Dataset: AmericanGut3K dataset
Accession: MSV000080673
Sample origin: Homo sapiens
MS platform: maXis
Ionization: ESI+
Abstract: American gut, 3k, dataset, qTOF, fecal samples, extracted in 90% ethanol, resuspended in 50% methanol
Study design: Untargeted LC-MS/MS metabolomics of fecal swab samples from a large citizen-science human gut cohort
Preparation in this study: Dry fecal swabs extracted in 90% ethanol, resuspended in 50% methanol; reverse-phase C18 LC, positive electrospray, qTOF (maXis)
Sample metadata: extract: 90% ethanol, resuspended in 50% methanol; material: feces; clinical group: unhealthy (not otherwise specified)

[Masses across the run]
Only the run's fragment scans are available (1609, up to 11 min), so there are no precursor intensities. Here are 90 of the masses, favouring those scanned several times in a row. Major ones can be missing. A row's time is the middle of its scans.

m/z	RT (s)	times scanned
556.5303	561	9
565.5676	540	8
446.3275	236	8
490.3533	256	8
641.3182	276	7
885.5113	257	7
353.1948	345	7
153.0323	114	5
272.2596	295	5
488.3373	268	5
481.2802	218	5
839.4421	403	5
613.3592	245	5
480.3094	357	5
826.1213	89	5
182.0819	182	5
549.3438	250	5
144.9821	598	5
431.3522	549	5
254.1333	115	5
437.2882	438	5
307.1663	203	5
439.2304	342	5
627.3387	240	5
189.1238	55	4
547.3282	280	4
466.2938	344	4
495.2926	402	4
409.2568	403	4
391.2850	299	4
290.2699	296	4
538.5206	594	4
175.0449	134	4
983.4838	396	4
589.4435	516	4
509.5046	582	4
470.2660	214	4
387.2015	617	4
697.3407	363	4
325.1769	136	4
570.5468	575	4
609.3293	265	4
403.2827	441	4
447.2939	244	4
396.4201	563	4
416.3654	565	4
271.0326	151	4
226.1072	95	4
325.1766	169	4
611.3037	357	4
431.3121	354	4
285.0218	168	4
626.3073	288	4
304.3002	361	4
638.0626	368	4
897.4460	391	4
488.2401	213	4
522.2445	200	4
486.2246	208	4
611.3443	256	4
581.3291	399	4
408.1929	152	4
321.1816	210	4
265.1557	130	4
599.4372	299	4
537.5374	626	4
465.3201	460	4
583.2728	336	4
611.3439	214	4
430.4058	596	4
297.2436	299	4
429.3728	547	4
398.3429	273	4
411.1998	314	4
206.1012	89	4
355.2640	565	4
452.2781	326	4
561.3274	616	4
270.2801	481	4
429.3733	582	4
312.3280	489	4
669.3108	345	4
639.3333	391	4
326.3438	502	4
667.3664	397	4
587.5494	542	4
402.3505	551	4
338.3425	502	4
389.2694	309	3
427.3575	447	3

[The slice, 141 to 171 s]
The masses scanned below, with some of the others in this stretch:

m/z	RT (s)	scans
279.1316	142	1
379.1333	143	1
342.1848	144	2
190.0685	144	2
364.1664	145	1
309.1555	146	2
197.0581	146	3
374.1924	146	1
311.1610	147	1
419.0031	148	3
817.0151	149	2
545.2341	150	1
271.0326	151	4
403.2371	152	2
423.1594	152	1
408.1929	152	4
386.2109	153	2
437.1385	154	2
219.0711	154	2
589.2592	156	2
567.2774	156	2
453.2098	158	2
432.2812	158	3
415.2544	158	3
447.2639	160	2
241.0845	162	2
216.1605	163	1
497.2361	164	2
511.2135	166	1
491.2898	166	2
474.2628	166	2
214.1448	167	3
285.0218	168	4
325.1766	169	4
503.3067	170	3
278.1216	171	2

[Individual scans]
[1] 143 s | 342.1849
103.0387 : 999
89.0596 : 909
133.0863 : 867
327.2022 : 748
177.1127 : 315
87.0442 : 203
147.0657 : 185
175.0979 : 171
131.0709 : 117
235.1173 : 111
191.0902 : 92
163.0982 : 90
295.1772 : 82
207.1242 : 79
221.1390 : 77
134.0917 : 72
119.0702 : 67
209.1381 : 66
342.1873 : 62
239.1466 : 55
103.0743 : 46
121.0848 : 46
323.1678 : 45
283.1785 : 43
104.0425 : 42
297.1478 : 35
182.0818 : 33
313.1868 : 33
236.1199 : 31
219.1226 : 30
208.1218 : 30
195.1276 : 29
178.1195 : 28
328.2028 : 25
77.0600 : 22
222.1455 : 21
Likely magnesium adduct ion: MgC18H28N3S+.

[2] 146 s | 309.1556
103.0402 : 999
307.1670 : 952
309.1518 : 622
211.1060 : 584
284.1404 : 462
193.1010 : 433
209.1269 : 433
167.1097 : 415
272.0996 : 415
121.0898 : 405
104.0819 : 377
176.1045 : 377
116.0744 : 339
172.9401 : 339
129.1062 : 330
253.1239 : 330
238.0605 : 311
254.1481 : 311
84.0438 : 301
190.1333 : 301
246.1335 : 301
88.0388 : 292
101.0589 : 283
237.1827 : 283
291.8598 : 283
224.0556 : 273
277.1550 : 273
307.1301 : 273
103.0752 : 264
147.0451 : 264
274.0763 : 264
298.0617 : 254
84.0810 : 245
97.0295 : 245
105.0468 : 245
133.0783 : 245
By mass alone: 104.0819 C3H10N3O+, 88.0388 C3H6NO2+, 84.0810 C5H10N+, 84.0438 C4H6NO+. Often a marker: 84.0810 (lysine or pipecolate immonium), 84.0438 (glutamate or glutamine fragment); isomers are possible.

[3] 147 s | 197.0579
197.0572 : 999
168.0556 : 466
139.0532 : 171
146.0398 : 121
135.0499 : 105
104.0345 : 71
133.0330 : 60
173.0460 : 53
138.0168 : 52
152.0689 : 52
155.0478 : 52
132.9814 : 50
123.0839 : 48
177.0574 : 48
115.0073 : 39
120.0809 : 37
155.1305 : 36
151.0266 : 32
Ion formula probably C11H10NaO2+. This ion alone may not settle the call.

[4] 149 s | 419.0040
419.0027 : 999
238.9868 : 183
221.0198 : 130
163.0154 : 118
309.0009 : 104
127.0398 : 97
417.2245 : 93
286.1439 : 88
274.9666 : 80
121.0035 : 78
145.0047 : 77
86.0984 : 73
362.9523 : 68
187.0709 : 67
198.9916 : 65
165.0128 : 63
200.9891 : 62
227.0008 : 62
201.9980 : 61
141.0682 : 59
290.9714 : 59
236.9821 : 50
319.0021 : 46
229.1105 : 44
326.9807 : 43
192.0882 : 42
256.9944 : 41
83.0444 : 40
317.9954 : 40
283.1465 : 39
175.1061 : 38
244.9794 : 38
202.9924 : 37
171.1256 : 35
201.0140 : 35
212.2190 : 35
Ion formula probably C12H19Cl3NaO8+. A better scan would help confirm this.

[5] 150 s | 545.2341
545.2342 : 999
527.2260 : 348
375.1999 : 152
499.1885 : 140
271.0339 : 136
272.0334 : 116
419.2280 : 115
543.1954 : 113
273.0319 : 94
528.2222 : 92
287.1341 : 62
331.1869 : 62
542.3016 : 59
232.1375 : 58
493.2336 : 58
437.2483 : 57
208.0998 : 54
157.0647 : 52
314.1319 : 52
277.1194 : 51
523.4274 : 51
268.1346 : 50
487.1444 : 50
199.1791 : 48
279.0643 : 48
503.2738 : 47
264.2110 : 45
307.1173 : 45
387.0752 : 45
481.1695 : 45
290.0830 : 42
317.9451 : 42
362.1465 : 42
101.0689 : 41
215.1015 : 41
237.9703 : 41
No confident match or formula.

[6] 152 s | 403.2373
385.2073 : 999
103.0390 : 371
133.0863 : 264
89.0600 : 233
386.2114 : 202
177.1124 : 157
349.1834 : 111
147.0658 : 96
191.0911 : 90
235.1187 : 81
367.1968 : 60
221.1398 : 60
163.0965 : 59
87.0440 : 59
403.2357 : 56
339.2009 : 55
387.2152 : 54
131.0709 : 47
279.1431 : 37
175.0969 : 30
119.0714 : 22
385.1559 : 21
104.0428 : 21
Likely magnesium adduct ion: MgC14H36N4O6Na+.

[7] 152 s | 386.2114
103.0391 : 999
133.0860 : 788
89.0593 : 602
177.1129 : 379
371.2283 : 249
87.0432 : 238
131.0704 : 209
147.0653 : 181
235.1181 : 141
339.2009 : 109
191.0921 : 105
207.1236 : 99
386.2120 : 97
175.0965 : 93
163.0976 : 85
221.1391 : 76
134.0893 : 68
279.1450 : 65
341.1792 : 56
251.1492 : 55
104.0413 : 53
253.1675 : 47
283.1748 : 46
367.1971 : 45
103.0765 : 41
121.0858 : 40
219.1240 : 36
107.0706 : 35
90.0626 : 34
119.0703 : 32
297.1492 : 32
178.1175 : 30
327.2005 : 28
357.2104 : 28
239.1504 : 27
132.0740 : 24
Likely magnesium adduct ion: MgC13H34N2O9+.

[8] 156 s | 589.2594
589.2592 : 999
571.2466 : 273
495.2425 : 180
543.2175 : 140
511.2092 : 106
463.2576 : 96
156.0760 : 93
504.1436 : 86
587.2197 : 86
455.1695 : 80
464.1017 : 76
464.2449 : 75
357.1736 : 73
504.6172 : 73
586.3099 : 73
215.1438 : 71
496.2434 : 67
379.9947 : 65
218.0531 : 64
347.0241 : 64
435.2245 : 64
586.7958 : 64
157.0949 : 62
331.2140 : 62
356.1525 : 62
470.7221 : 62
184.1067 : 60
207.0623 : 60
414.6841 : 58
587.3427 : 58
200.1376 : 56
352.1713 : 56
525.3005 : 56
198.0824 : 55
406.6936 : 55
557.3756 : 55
Precursor loses H2O to 571.2466, C2H6O to 543.2175, C6H6 to 511.2092. By mass alone: 156.0760 C6H10N3O2+.

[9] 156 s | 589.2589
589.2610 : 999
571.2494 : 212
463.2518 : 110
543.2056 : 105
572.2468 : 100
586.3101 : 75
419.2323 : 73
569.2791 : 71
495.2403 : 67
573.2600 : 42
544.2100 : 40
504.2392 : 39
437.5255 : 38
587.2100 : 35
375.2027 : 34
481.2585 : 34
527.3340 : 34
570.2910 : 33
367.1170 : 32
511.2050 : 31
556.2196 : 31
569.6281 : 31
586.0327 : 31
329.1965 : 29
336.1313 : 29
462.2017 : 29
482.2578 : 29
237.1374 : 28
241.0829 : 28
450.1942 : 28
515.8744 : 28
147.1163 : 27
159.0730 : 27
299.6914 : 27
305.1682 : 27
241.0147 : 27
Ranked ion formulas (unconfirmed): C30H41N2O8S+ 0.09. Precursor loses H2O to 571.2494. By mass alone: 147.1163 C11H15+.

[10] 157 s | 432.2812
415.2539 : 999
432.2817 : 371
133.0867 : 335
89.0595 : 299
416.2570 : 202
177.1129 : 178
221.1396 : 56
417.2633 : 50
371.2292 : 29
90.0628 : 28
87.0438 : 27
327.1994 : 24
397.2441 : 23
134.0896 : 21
Likely Nonaethylene glycol, OCCOCCOCCOCCOCCOCCOCCOCCOCCO (C18H38O10, [M+NH4]+). Class: Organooxygen compounds.
Chance of each structure for C18H38O10 [M+NH4]+:
0.87 Nonaethylene glycol, OCCOCCOCCOCCOCCOCCOCCOCCOCCO
0.13 something else
Peak formulas, by exact mass:
m/z 89.0595 C4H9O2+ (piece *CCOCCO)
m/z 133.0867 C6H13O3+ (piece *CCOCCOCCO)
m/z 177.1129 C8H17O4+ (piece *CCOCCOCCOCCO)
m/z 415.2539 C18H39O10+ loss of NH3
m/z 432.2817 C18H42NO10+ (precursor)

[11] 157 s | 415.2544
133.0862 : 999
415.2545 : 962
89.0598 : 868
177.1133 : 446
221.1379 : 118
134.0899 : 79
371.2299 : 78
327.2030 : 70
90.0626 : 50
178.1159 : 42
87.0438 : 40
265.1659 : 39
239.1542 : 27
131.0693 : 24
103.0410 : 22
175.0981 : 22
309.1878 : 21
Elutes with scan 10, and together they fit one molecule, C18H38O10, as [M+NH4]+ there and [M+H]+ here. Neutral formula C18H38O10 ([M+H]+); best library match Nonaethylene glycol, SMILES C(CO)OCCOCCOCCOCCOCCOCCOCCOCCO. Belongs to Organooxygen compounds.
Peak formulas, by exact mass:
m/z 87.0438 C4H7O2+
m/z 89.0598 C4H9O2+ (piece *CCOCCO)
m/z 131.0693 C6H11O3+
m/z 133.0862 C6H13O3+ (piece *CCOCCOCCO)
m/z 221.1379 C10H21O5+ (piece *CCOCCOCCOCCOCCO)
m/z 415.2545 C18H39O10+ (precursor)

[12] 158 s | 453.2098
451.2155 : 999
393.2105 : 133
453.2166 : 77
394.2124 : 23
Elutes with scan 10, and together they fit one molecule, C18H38O10, as [M+NH4]+ there and [M+K]+ here. So this ion is probably C18H38KO10+.

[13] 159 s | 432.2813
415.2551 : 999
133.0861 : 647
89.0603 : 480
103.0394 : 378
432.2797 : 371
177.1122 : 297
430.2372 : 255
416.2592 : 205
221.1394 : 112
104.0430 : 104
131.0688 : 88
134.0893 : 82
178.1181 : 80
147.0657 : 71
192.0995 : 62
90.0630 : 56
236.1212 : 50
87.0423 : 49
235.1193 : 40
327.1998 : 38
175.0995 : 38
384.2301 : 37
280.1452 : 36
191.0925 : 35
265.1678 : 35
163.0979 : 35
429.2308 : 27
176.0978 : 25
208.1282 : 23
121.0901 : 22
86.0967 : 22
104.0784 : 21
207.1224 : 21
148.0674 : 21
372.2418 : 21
Likely Nonaethylene glycol, OCCOCCOCCOCCOCCOCCOCCOCCOCCO (C18H38O10, [M+NH4]+). Class: Organooxygen compounds.
Chance of each structure for C18H38O10 [M+NH4]+:
0.83 Nonaethylene glycol, OCCOCCOCCOCCOCCOCCOCCOCCOCCO
0.17 something else
Peak formulas, by exact mass:
m/z 89.0603 C4H9O2+ (piece *CCOCCO)
m/z 103.0394 C4H7O3+
m/z 133.0861 C6H13O3+ (piece *CCOCCOCCO)
m/z 147.0657 C6H11O4+
m/z 177.1122 C8H17O4+ (piece *CCOCCOCCOCCO)
m/z 221.1394 C13H19NO2+•
m/z 415.2551 C18H39O10+ loss of NH3
m/z 432.2797 C18H42NO10+ (precursor)

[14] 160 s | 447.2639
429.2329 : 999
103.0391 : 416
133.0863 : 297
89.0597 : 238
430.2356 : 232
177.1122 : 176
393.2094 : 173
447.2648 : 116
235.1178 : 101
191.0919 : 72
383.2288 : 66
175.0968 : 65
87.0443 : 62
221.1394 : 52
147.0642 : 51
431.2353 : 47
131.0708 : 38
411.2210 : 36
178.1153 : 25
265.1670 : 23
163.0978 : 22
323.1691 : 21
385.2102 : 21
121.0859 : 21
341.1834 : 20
By mass alone: 133.0863 C6H13O3+, 103.0391 C4H7O3+, 89.0597 C4H9O2+, 87.0443 C4H7O2+. Often a marker: 133.0863 (polyethylene glycol unit), 89.0597 (polyethylene glycol unit); isomers are possible.

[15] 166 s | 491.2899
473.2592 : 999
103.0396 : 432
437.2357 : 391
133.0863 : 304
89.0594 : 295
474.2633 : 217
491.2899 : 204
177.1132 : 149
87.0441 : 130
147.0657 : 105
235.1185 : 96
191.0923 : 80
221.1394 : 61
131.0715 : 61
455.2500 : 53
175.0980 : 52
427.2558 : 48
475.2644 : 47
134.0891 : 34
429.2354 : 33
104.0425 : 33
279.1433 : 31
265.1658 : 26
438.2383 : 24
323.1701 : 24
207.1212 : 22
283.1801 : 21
Ion formula probably C28H44O5P+. The call may need more than this one scan.

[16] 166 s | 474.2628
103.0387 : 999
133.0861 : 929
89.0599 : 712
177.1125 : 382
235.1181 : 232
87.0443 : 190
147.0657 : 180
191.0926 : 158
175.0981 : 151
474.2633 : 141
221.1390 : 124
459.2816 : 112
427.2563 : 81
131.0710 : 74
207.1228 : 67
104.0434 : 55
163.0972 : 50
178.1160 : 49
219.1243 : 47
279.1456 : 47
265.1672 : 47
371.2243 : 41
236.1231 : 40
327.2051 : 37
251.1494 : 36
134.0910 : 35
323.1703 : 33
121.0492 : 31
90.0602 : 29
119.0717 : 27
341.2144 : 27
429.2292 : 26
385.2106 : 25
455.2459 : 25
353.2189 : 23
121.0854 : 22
Ranked ion formulas (unconfirmed): C23H41NO7P+ 0.20. By mass alone: 133.0861 C6H13O3+, 131.0710 C6H11O3+, 103.0387 C4H7O3+, 89.0599 C4H9O2+, 87.0443 C4H7O2+. Often a marker: 133.0861 (polyethylene glycol unit), 89.0599 (polyethylene glycol unit); isomers are possible.

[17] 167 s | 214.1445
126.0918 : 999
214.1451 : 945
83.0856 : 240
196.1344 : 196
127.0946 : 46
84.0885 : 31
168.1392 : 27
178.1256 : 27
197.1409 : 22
Ranked ion formulas (unconfirmed): C11H20NO3+ 0.90. Top candidate: [M+H]+ of C11H19NO3. Under C11H20NO3+: assigned product ions: 126.0918 C7H12NO+, 83.0856 C6H11+. Precursor loses H2O to 196.1344.

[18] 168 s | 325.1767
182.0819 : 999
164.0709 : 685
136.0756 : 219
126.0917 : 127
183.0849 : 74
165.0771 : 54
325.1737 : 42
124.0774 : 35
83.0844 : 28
Ion formula probably C16H25N2O5+. The call may need more than this one scan.
Peak formulas, by exact mass:
m/z 126.0917 C7H12NO+
m/z 136.0756 C8H10NO+
m/z 164.0709 C9H10NO2+
m/z 182.0819 C9H12NO3+
m/z 325.1737 C16H25N2O5+ (precursor)

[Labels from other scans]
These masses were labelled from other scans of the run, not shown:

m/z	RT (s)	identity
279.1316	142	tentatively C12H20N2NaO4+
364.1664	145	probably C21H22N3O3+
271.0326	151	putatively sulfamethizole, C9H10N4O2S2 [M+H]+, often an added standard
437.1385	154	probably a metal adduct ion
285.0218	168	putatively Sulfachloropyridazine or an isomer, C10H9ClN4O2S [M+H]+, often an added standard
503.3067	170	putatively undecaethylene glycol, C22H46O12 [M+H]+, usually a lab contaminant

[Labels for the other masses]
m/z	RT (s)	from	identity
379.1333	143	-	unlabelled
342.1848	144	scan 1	probably a magnesium adduct ion, in a PEG-type series, so probably a contaminant
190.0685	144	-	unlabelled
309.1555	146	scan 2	unlabelled
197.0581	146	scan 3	tentatively C11H10NaO2+, in a PEG-type series, so probably a contaminant
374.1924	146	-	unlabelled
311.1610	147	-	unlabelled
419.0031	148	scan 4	tentatively C12H19Cl3NaO8+
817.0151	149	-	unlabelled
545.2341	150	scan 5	unlabelled
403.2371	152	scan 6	probably a magnesium adduct ion, in a PEG-type series, so probably a contaminant
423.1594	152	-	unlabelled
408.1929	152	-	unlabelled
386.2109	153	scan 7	probably a magnesium adduct ion, in a PEG-type series, so probably a contaminant
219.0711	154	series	likely an ethoxylated polymer, in a series 44.026 Da apart in neutral mass
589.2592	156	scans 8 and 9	unlabelled
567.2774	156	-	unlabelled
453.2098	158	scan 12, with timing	probably [M+K]+ of the molecule that gives 415.2544 (putatively Nonaethylene glycol), usually a lab contaminant
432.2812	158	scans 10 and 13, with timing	probably [M+NH4]+ of the molecule that gives 415.2544 (putatively Nonaethylene glycol), usually a lab contaminant
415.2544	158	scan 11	putatively Nonaethylene glycol, C18H38O10 [M+H]+, usually a lab contaminant
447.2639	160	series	likely an ethoxylated polymer, in a series 44.026 Da apart in neutral mass
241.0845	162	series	likely an ethoxylated polymer, in a series 44.026 Da apart in neutral mass
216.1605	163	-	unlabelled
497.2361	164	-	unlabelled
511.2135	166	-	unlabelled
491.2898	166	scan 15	tentatively C28H44O5P+, in a PEG-type series, so probably a contaminant
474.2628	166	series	likely an ethoxylated polymer, in a series 44.026 Da apart in neutral mass
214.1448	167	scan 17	unlabelled
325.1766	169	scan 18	tentatively C16H25N2O5+
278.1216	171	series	likely an ethoxylated polymer, in a series 44.026 Da apart in neutral mass

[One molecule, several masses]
- At 158 s, 3 masses probably come from one molecule, putatively Nonaethylene glycol (C18H38O10), usually a lab contaminant: 415.2544 [M+H]+, 432.2812 [M+NH4]+ and 453.2098 [M+K]+.